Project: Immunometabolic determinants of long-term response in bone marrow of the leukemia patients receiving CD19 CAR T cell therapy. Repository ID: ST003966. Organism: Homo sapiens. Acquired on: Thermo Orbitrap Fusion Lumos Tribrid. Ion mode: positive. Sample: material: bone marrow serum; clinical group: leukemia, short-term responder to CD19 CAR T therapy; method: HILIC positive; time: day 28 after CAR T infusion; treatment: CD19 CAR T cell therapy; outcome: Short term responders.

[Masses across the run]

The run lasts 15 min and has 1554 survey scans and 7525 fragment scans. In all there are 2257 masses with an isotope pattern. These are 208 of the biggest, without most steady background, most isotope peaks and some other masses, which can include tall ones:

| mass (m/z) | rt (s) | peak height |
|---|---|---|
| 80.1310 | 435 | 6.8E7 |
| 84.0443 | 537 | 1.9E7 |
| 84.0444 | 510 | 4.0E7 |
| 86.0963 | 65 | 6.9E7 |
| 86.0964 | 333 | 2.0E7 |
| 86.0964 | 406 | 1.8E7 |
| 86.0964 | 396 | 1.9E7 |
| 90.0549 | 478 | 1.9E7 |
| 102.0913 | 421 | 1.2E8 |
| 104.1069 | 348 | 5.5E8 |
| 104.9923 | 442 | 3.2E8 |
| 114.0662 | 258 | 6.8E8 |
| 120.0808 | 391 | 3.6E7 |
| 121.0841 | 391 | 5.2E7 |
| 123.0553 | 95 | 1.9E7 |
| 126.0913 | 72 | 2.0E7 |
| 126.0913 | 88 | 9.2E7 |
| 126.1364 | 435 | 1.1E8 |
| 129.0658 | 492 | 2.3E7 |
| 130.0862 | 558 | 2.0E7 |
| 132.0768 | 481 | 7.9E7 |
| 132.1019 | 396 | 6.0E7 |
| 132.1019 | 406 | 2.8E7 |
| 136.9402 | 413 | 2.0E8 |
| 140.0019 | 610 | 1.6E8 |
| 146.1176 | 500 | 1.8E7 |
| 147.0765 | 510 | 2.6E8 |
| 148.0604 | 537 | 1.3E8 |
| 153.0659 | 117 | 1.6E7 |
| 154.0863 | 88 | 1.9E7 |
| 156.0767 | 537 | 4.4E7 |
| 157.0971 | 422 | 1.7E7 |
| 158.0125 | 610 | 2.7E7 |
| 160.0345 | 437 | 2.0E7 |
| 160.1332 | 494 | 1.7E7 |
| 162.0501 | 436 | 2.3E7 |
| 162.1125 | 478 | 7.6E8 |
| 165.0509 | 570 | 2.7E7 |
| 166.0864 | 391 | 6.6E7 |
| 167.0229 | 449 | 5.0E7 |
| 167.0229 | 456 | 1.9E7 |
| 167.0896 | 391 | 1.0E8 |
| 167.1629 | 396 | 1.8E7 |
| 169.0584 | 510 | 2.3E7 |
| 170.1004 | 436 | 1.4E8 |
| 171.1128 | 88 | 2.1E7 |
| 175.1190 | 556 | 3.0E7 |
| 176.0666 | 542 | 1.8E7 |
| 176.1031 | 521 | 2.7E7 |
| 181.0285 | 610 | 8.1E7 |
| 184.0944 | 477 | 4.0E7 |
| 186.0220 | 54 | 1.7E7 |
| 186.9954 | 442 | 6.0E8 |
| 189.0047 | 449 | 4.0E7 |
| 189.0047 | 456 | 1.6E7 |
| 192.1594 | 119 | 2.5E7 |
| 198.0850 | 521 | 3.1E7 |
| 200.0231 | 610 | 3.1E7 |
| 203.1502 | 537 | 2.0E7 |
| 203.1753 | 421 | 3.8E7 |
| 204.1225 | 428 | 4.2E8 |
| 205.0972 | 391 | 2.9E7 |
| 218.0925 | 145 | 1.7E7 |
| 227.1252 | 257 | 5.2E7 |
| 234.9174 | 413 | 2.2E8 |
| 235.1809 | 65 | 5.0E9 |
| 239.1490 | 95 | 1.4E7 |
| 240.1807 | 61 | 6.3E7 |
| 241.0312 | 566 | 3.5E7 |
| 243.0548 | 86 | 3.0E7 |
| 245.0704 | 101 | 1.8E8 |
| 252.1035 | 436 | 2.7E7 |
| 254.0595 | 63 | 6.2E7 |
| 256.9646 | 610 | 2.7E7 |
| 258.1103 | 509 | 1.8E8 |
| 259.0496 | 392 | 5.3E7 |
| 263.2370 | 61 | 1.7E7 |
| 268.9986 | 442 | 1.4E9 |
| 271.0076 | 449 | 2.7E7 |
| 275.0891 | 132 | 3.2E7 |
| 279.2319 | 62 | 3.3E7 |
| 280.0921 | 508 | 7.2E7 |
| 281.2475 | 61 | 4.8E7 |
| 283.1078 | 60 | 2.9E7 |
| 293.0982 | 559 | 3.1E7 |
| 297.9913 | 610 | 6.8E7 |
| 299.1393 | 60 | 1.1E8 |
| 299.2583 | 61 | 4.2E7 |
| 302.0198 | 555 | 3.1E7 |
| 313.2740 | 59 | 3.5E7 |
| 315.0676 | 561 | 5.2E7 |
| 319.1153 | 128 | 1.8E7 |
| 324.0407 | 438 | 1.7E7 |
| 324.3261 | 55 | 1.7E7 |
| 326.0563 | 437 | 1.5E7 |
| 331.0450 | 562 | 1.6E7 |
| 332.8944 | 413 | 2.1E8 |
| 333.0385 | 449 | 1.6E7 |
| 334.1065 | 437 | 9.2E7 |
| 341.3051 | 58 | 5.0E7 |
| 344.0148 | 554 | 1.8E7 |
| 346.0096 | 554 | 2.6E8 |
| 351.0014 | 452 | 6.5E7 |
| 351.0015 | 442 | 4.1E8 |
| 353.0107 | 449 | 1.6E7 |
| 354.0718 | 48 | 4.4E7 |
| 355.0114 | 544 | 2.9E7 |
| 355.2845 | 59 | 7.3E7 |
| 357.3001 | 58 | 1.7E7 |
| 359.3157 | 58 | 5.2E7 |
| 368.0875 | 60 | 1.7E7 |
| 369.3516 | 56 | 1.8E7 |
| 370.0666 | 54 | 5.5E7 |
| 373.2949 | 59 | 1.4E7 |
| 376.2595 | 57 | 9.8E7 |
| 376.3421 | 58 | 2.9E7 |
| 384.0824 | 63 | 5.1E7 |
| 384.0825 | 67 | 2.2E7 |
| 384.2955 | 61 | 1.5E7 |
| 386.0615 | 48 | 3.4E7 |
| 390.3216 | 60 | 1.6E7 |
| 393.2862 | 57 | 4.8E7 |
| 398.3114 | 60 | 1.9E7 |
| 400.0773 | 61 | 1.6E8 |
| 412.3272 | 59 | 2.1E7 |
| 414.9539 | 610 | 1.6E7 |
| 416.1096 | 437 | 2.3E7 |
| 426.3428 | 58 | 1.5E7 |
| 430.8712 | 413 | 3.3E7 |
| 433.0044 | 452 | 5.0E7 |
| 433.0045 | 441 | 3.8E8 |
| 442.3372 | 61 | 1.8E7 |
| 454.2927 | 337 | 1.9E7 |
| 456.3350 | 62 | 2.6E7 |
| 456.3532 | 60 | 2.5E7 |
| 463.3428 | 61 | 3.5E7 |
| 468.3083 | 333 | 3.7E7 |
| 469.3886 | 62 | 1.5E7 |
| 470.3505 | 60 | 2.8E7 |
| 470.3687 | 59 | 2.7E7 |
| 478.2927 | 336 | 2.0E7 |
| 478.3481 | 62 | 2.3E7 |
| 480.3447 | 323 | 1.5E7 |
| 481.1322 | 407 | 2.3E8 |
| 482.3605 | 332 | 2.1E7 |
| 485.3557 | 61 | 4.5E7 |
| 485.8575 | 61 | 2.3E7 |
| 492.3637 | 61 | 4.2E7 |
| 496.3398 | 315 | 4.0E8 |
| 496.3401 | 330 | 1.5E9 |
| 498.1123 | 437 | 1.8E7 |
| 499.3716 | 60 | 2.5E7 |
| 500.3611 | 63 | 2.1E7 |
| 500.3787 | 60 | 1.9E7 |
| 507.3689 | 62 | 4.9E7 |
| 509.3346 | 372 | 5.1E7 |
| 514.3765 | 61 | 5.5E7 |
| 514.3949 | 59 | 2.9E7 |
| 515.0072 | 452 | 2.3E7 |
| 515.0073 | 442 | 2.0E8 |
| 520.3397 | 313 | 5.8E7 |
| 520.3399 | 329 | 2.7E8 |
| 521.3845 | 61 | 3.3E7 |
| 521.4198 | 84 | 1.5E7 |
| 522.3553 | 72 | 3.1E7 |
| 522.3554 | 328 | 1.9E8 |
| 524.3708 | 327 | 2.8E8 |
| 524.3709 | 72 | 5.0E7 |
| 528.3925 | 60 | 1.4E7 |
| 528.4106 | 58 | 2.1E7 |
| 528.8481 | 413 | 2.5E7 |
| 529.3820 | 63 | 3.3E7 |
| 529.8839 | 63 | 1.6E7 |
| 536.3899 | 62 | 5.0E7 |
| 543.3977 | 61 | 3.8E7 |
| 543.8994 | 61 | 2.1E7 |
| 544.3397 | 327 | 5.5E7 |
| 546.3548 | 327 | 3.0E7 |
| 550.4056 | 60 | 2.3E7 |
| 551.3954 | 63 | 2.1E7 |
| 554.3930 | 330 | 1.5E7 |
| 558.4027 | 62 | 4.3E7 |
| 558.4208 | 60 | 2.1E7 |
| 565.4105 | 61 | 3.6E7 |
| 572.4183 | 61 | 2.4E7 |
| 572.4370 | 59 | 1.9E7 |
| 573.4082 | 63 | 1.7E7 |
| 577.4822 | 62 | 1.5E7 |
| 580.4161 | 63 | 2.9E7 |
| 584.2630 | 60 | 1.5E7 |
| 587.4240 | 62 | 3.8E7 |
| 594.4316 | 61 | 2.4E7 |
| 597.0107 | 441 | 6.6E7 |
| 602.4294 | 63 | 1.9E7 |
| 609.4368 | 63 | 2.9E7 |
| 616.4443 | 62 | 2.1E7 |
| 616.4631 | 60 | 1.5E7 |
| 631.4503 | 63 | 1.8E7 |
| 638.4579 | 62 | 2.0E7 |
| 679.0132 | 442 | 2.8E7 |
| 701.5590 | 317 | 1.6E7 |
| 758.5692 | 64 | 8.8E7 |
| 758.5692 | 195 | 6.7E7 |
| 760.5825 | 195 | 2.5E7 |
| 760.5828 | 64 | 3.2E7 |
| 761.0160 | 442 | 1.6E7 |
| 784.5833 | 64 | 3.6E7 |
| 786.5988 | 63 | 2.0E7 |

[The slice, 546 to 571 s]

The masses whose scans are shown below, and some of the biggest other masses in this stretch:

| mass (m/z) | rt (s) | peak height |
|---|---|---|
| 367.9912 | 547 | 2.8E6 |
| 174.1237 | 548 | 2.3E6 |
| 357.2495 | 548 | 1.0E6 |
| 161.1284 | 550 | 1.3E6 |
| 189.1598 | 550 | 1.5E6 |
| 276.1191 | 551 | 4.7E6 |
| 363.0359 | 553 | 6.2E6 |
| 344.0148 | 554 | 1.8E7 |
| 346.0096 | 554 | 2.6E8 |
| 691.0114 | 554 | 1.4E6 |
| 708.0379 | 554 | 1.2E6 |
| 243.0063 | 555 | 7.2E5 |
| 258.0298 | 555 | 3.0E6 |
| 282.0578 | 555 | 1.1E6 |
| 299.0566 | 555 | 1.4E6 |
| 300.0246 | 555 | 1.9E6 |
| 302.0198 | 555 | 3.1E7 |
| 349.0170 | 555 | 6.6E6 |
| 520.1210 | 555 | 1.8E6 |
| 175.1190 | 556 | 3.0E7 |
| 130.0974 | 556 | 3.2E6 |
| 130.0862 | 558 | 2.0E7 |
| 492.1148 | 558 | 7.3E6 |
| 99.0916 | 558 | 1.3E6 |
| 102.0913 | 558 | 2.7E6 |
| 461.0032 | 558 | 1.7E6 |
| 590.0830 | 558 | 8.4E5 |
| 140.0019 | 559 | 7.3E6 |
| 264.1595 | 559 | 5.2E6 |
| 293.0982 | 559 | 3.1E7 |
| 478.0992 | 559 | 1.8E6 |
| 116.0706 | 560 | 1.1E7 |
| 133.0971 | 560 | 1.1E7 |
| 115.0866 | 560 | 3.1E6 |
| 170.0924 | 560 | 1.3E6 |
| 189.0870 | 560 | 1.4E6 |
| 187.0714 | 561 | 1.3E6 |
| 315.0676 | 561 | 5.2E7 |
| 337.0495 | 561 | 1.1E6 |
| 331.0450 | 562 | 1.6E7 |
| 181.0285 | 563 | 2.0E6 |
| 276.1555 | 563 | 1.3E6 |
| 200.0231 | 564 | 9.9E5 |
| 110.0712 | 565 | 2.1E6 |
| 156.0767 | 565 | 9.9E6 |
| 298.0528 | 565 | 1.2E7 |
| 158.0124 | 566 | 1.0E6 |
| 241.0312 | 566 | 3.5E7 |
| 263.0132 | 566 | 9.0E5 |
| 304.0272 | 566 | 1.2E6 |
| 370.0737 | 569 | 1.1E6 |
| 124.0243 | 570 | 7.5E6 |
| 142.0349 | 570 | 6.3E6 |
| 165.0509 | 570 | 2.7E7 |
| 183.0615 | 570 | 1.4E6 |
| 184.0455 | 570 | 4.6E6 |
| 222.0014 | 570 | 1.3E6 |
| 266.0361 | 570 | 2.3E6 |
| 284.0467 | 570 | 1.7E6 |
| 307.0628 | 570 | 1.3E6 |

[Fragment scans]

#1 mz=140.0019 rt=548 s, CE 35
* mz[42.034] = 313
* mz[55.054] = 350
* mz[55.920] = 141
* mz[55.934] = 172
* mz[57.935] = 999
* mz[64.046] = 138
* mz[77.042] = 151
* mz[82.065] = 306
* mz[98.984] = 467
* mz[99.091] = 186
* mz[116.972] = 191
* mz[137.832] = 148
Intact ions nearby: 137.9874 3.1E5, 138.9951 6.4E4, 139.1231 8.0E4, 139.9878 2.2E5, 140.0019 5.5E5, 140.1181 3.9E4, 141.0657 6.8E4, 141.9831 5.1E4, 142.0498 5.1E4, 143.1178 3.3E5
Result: Reads as inorganic or metal-containing ion. This scan alone may not settle the call. (p = 0.78)

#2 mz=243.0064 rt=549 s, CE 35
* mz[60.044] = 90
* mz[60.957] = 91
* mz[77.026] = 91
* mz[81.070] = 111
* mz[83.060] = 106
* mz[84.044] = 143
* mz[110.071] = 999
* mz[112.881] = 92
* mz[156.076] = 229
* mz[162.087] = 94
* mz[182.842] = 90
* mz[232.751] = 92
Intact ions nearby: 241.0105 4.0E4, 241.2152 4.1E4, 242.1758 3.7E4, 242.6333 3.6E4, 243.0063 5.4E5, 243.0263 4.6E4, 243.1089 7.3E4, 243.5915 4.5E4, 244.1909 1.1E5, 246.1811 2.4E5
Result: Low-mass fragments fit 84.044 C4H6NO+. No formula scored well. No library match.

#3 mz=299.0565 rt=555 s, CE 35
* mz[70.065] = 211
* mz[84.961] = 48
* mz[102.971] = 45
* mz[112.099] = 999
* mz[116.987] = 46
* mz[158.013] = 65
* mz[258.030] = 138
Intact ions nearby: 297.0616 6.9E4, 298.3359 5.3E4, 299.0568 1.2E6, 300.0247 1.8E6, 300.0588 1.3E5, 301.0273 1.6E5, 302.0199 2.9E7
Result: Best ion formula, uncertain: C8H16N3O5S2+. The selected precursor is its M+1 isotope peak. (p = 0.53)

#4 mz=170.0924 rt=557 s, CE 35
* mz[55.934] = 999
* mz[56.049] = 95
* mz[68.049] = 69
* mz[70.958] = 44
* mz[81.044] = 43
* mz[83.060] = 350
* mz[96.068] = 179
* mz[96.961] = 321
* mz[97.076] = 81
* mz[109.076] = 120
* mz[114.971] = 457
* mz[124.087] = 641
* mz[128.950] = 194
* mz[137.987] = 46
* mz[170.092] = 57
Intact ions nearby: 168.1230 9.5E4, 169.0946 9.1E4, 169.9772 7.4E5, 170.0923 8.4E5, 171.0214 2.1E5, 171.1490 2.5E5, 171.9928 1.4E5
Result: [M+H]+ of C7H11N3O2; best candidate, uncertain: 1-Methyl-L-histidine, Cn1cnc(CC(N)C(=O)O)c1. Some main peaks are unassigned, so the spectrum may be mixed.

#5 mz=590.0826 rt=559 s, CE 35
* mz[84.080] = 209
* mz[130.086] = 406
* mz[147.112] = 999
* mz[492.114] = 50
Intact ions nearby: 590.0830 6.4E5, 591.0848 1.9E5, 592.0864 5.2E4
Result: Low-mass fragments fit 147.112 C6H15N2O2+, 130.086 C6H12NO2+, 84.080 C5H10N+. No formula scored well. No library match.

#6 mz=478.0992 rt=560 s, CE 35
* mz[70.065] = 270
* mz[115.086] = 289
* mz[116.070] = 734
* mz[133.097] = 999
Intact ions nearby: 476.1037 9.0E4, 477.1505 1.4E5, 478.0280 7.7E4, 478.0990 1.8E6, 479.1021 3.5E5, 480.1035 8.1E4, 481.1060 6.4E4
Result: Low-mass fragments fit 133.097 C5H13N2O2+, 116.070 C5H10NO2+, 115.086 C5H11N2O+, 70.065 C4H8N+. No formula scored well. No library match.

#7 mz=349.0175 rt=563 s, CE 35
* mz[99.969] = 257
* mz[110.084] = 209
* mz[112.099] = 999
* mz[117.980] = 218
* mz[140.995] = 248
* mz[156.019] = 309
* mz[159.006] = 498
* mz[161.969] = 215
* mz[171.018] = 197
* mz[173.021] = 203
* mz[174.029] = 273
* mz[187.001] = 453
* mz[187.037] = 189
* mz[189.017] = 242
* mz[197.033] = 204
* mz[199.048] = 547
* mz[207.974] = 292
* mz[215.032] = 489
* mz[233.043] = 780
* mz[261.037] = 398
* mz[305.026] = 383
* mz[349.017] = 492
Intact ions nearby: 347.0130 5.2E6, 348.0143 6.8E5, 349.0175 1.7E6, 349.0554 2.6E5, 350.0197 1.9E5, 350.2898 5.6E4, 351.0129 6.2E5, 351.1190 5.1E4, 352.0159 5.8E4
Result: Precursor loses CO2 to 305.026. No formula scored well. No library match.

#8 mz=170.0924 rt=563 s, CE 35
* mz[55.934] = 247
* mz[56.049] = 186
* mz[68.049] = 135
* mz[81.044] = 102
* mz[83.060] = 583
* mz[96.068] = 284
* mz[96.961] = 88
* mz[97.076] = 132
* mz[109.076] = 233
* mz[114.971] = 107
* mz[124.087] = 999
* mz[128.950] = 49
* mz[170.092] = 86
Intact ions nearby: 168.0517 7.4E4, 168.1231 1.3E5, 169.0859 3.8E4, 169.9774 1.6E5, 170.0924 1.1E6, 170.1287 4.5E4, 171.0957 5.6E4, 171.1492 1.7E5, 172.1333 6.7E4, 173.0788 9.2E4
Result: [M+H]+ of C7H11N3O2; best candidate, uncertain: 1-Methyl-L-histidine, Cn1cnc(CC(N)C(=O)O)c1. (p = 0.64). Likely class: Carboxylic acids and derivatives.
Peak formulas, by exact mass: 170.092: C7H12N3O2+ precursor | 124.087: C6H10N3+ loss of CH2O2 | 109.076: C6H9N2+ loss of CH3NO2 | 97.076: C5H9N2+ loss of C2H3NO2 | 83.060: C4H7N2+ loss of C3H5NO2 | 81.044: C4H5N2+ loss of C3H7NO2 | 68.049: C4H6N+ | 56.049: C3H6N+
Structure candidates, most likely first: 1-Methyl-L-histidine, Cn1cnc(CC(N)C(=O)O)c1 as [M+H]+, p=0.64 | 3-methylhistidine, C[n+]1c[nH]cc1CC(N)C(=O)O as [M+H]+, p=0.17 | none of these, p=0.19

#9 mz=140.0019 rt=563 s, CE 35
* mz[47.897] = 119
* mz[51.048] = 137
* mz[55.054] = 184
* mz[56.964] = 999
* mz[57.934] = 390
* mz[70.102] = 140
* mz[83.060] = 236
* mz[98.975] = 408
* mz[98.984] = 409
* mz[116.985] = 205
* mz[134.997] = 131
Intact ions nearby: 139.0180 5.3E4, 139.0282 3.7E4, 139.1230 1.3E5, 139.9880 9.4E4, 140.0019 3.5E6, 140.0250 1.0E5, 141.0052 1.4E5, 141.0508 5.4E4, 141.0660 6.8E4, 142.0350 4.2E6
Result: Reads as inorganic or metal-containing ion. (p = 0.80)

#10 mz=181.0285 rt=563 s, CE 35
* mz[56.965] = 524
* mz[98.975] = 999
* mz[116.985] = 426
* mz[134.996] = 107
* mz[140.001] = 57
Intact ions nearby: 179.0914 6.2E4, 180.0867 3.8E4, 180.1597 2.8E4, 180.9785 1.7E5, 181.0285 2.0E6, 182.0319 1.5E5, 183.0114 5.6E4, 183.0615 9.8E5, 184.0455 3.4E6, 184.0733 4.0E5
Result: Reads as inorganic or metal-containing ion. (p = 0.80)

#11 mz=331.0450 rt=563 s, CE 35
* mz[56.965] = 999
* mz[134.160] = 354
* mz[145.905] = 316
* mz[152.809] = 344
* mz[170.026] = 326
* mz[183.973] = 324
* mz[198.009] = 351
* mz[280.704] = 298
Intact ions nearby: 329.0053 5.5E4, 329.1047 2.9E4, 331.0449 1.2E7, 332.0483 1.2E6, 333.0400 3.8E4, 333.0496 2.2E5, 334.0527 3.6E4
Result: Reads as inorganic or metal-containing ion. (p = 0.65)

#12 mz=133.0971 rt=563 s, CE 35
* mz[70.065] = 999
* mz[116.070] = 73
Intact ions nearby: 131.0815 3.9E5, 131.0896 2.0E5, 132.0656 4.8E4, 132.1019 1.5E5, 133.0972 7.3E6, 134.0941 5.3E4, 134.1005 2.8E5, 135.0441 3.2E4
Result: [M+H]+ of C5H12N2O2, probably Ornithine, NCCCC(N)C(=O)O. (p = 0.83). Likely class: Carboxylic acids and derivatives.
Peak formulas, by exact mass: 116.070: C5H10NO2+ loss of NH3 | 70.065: C4H8N+ loss of CH5NO2
Structure candidates for C5H12N2O2 [M+H]+, most likely first: Ornithine, NCCCC(N)C(=O)O, p=0.83 | none of these, p=0.17

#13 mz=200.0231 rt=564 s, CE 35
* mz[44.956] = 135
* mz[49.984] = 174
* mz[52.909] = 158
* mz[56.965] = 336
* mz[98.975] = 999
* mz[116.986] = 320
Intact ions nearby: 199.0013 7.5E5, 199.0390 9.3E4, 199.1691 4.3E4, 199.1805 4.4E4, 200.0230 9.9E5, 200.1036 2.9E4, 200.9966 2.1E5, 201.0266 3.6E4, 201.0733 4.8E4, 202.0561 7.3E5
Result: Reads as inorganic or metal-containing ion. (p = 0.80)

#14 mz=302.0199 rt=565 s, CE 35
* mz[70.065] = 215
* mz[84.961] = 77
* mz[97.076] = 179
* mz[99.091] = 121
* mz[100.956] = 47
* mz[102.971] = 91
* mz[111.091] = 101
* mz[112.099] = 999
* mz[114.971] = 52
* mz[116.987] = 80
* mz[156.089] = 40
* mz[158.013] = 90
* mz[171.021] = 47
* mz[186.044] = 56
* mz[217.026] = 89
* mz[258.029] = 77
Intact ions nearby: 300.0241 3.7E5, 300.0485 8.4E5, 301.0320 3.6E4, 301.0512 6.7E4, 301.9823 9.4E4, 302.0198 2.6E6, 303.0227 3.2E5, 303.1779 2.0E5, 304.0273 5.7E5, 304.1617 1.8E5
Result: Low-mass fragments fit 99.091 C5H11N2+, 97.076 C5H9N2+, 70.065 C4H8N+. No formula scored well. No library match.

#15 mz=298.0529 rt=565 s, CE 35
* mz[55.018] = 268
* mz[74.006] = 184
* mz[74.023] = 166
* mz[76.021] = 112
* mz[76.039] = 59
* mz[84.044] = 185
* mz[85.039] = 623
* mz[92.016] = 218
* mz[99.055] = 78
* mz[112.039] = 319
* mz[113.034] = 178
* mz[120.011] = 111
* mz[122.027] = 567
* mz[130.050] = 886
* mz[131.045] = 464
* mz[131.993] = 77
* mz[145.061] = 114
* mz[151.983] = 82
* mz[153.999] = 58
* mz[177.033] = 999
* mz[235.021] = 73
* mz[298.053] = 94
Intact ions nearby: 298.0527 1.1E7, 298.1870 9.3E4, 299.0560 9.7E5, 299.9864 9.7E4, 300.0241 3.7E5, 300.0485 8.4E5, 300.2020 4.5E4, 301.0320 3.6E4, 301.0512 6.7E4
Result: [M+H]+ of C8H15N3O5S2; probably Cystinylglycine, NC(CSSCC(N)C(=O)NCC(=O)O)C(=O)O or a near isomer. (p = 0.83). Likely class: Carboxylic acids and derivatives.
Peak formulas, by exact mass: 298.053: C8H16N3O5S2+ precursor | 235.021: C7H11N2O3S2+ loss of CH5NO2 | 177.033: C5H9N2O3S+ | 153.999: C3H8NO2S2+ | 151.983: C3H6NO2S2+ | 145.061: C5H9N2O3+ | 131.993: C4H6NS2+ | 131.045: C4H7N2O3+ | 130.050: C5H8NO3+ | 122.027: C3H8NO2S+ | 120.011: C3H6NO2S+ | 113.034: C4H5N2O2+ | 112.039: C5H6NO2+ | 99.055: C4H7N2O+ | 92.016: C2H6NOS+ | 85.039: C3H5N2O+ | 84.044: C4H6NO+ | 76.039: C2H6NO2+ | 76.021: C2H6NS+ | 74.023: C2H4NO2+ | 74.006: C2H4NS+ | 55.018: C3H3O+

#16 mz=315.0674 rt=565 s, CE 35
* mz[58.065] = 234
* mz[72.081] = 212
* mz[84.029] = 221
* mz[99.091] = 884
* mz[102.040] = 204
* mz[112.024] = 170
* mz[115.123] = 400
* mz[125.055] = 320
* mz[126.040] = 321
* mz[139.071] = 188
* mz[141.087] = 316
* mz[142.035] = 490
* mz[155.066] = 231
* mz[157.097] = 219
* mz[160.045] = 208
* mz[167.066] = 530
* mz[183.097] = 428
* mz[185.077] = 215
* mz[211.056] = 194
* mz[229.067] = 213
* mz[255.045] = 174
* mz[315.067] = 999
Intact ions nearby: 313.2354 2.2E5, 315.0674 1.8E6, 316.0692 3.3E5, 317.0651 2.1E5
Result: Precursor loses C2H4O2 to 255.045, C3H2O3 to 229.067. Low-mass fragments fit 99.091 C5H11N2+, 72.081 C4H10N+, 58.065 C3H8N+. Ranked ion formulas (unconfirmed): C9H19N2O6S2+ 0.11. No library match.

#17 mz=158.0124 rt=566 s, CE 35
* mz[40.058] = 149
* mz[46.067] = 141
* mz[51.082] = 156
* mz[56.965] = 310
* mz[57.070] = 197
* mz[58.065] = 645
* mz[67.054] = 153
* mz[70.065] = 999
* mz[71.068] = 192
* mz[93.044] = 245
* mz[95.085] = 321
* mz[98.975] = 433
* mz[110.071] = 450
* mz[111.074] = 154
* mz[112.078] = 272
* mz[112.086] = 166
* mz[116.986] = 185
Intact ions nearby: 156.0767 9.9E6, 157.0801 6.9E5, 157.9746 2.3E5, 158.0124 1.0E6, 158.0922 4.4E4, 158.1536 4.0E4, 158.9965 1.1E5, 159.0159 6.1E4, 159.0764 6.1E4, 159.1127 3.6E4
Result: Reads as inorganic or metal-containing ion. This scan alone may not settle the call. (p = 0.78)

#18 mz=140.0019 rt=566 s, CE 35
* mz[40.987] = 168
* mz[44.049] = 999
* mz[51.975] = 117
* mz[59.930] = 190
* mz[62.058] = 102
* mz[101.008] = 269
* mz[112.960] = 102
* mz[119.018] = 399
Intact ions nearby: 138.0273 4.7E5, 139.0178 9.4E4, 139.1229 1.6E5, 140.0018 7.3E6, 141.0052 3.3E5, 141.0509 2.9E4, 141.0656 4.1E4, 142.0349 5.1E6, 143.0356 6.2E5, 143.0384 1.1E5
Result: Reads as inorganic or metal-containing ion. This scan alone may not settle the call. (p = 0.78)

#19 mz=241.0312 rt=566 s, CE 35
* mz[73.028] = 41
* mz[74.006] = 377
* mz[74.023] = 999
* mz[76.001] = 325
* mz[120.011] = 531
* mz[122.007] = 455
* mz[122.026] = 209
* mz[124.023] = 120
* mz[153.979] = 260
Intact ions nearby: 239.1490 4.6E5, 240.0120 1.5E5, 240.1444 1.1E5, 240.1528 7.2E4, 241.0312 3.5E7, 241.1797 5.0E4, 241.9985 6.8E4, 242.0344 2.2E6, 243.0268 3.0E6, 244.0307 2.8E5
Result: [M+H]+ of C6H12N2O4S2, probably Cystine, NC(CSSCC(N)C(=O)O)C(=O)O. (p = 0.88). Likely class: Carboxylic acids and derivatives.
Peak formulas, by exact mass: 122.026: C3H8NO2S+ | 120.011: C3H6NO2S+ | 74.023: C2H4NO2+ | 74.006: C2H4NS+ | 73.028: C3H5O2+
Structure candidates for C6H12N2O4S2 [M+H]+, most likely first: Cystine, NC(CSSCC(N)C(=O)O)C(=O)O, p=0.88 | none of these, p=0.12

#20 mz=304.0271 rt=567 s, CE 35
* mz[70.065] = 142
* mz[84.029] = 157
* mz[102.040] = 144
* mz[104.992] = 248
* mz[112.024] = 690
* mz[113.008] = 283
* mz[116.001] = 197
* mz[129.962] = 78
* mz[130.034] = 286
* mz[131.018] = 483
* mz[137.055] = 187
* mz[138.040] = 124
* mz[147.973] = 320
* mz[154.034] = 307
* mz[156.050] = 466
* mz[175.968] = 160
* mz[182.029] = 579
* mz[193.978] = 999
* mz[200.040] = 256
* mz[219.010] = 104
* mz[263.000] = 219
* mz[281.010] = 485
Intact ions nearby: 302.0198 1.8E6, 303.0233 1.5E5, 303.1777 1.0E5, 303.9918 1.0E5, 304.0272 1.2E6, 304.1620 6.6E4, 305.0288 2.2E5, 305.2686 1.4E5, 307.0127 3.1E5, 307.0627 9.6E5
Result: Low-mass fragments fit 70.065 C4H8N+. No formula scored well. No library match.

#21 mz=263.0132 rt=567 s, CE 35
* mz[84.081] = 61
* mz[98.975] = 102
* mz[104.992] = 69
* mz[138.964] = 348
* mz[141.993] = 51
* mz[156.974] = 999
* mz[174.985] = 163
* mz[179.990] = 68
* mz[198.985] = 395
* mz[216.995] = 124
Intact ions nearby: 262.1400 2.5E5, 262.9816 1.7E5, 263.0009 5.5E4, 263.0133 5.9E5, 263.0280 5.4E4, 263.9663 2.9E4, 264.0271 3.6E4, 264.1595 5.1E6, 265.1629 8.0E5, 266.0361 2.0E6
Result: Comes out with scan 19, and together they fit one molecule, C6H12N2O4S2, as [M+H]+ there and [M+Na]+ here. [M+Na]+ of C6H12N2O4S2, probably Cystine, NC(CSSCC(N)C(=O)O)C(=O)O. (p = 0.82). Likely class: Carboxylic acids and derivatives. This ion alone may not settle the call.
Peak formulas, by exact mass: 174.985: C4H8NaO2S2+ loss of C2H4N2O2 | 156.974: C4H6NaOS2+ | 141.993: C3H5NNaO2S+ | 138.964: C4H4NaS2+ | 98.975: H3O4S+ | 84.081: C5H10N+

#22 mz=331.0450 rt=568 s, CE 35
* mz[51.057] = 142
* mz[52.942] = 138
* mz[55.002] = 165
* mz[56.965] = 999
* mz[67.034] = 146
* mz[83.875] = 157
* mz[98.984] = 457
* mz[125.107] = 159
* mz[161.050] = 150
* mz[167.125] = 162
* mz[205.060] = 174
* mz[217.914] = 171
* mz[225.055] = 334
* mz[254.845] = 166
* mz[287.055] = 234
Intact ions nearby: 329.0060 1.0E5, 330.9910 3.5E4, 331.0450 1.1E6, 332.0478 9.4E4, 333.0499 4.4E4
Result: Precursor loses CO2 to 287.055. Low-mass fragments fit 125.107 C7H13N2+. No formula scored well. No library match.

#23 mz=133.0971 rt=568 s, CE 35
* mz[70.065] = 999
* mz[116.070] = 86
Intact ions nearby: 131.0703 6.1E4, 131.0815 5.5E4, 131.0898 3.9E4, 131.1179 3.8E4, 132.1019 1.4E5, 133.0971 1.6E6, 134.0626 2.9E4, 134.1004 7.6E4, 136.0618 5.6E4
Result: [M+H]+ of C5H12N2O2, probably Ornithine, NCCCC(N)C(=O)O. (p = 0.83). Likely class: Carboxylic acids and derivatives.
Peak formulas, by exact mass: 116.070: C5H10NO2+ loss of NH3 | 70.065: C4H8N+ loss of CH5NO2
Structure candidates for C5H12N2O2 [M+H]+, most likely first: Ornithine, NCCCC(N)C(=O)O, p=0.83 | none of these, p=0.17

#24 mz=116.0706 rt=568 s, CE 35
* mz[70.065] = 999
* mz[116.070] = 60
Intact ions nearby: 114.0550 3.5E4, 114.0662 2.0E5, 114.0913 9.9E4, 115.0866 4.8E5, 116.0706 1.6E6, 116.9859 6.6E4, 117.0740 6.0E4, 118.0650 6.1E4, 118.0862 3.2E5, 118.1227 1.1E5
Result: Elutes with scan 12, and together they fit one molecule, C5H12N2O2, as [M+H]+ there and [M+H-NH3]+ here. Going by this scan only: [M+H]+ of C5H9NO2, probably Proline, O=C(O)C1CCCN1. (p = 0.86). Likely class: Carboxylic acids and derivatives. This scan alone may not settle the call.
Peak formulas, by exact mass: 116.070: C5H10NO2+ precursor | 70.065: C4H8N+ pyrrolinium (proline/pyrrolidine immonium)
Structure candidates for C5H9NO2 [M+H]+, most likely first: Proline, O=C(O)C1CCCN1, p=0.86 | none of these, p=0.14

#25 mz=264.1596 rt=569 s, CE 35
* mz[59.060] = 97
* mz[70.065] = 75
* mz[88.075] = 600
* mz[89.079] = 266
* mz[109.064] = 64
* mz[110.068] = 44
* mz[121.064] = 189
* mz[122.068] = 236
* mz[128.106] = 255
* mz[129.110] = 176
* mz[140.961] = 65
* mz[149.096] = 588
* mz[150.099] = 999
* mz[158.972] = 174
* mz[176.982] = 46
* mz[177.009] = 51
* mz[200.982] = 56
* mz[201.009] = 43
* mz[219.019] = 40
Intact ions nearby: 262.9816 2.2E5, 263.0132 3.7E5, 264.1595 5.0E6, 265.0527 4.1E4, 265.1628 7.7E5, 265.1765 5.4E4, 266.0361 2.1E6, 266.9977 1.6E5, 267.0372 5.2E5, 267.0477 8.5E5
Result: Ion C15H22NO3+, likely [M+H]+ of C15H21NO3; structure open. Some main peaks are unassigned, so the spectrum may be mixed.

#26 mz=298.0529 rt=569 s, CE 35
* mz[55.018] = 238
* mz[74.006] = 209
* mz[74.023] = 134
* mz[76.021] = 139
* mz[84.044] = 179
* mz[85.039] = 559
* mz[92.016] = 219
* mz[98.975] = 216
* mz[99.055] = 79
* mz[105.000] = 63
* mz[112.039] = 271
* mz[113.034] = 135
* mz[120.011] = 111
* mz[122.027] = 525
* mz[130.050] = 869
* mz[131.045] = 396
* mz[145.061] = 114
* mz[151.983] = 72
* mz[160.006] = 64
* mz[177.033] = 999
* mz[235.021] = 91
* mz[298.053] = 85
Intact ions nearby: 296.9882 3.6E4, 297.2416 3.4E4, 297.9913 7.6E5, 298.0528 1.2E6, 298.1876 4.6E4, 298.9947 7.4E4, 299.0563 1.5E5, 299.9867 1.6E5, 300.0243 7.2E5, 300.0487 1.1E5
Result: [M+H]+ of C8H15N3O5S2; probably Cystinylglycine, NC(CSSCC(N)C(=O)NCC(=O)O)C(=O)O or a near isomer. (p = 0.83). Likely class: Carboxylic acids and derivatives.
Peak formulas, by exact mass: 298.053: C8H16N3O5S2+ precursor | 235.021: C7H11N2O3S2+ loss of CH5NO2 | 177.033: C5H9N2O3S+ | 160.006: C5H6NO3S+ | 151.983: C3H6NO2S2+ | 145.061: C5H9N2O3+ | 131.045: C4H7N2O3+ | 130.050: C5H8NO3+ | 122.027: C3H8NO2S+ | 120.011: C3H6NO2S+ | 113.034: C4H5N2O2+ | 112.039: C5H6NO2+ | 105.000: C3H5O2S+ | 99.055: C4H7N2O+ | 98.975: H3O4S+ | 92.016: C2H6NOS+ | 85.039: C3H5N2O+ | 84.044: C4H6NO+ | 76.021: C2H6NS+ | 74.023: C2H4NO2+ | 74.006: C2H4NS+ | 55.018: C3H3O+

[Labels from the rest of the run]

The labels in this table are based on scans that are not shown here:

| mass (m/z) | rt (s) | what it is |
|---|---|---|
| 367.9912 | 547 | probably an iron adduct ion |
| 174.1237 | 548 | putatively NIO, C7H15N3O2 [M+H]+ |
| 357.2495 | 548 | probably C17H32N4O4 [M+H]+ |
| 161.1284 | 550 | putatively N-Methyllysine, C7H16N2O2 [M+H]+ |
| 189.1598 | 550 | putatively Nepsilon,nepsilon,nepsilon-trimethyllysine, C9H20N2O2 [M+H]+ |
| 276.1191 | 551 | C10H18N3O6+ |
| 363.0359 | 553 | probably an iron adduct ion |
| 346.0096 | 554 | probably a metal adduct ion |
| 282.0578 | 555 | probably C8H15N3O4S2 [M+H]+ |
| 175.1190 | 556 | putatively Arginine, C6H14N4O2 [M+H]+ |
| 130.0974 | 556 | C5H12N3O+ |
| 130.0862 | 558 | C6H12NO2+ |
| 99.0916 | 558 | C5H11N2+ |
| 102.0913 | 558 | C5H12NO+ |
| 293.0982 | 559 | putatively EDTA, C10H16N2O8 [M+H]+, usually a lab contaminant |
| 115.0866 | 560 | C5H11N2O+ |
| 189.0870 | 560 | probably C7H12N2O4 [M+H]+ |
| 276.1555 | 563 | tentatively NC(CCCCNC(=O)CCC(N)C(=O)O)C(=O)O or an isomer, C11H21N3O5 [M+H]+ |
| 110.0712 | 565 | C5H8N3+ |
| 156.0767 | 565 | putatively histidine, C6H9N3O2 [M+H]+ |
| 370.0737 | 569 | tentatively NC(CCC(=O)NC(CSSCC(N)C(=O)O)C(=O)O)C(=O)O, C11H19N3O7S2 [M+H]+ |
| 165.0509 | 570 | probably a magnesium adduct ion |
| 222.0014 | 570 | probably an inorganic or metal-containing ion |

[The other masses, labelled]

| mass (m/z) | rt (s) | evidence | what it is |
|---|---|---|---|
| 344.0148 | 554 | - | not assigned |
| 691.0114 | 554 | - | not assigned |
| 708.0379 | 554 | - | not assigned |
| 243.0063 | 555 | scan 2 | not assigned |
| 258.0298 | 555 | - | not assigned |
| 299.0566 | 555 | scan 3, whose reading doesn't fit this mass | not assigned |
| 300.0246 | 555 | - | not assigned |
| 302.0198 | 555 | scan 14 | not assigned |
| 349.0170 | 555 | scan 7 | not assigned |
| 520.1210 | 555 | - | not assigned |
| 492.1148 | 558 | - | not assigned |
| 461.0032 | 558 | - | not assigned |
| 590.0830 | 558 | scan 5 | not assigned |
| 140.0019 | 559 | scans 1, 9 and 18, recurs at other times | probably an inorganic or metal-containing ion (perhaps background, or a peak's tail) |
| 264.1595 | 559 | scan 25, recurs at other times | probably C15H21NO3 [M+H]+ (the spectrum may be mixed) (perhaps background, or a peak's tail) |
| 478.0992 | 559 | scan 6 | not assigned |
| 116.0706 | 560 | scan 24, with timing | likely Proline, C5H9NO2 [M+H]+, though it may just be [M+H-NH3]+ of the molecule that gives 133.0971 (likely Ornithine) |
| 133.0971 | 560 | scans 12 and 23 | likely Ornithine, C5H12N2O2 [M+H]+ |
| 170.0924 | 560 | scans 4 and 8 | tentatively 1-Methyl-L-histidine, C7H11N3O2 [M+H]+ (the spectrum may be mixed) |
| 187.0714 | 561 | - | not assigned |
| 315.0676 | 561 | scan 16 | not assigned |
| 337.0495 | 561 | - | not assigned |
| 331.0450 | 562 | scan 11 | probably an inorganic or metal-containing ion |
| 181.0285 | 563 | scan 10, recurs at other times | probably an inorganic or metal-containing ion (perhaps background, or a peak's tail) |
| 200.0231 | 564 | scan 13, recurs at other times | probably an inorganic or metal-containing ion (perhaps background, or a peak's tail) |
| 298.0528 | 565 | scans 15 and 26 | likely Cystinylglycine or an isomer, C8H15N3O5S2 [M+H]+ |
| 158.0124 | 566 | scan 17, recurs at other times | probably an inorganic or metal-containing ion (perhaps background, or a peak's tail) |
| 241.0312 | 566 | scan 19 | likely Cystine, C6H12N2O4S2 [M+H]+ |
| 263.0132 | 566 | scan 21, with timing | probably [M+Na]+ of the molecule that gives 241.0312 (likely Cystine) |
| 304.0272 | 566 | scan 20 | not assigned |
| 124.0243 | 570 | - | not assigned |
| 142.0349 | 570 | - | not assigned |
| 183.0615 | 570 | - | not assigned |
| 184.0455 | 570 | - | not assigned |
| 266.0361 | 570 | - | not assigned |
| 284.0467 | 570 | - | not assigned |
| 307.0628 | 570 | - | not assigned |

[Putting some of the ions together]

- At 566 s, 2 masses probably come from one molecule, likely Cystine (C6H12N2O4S2): 241.0312 [M+H]+ and 263.0132 [M+Na]+.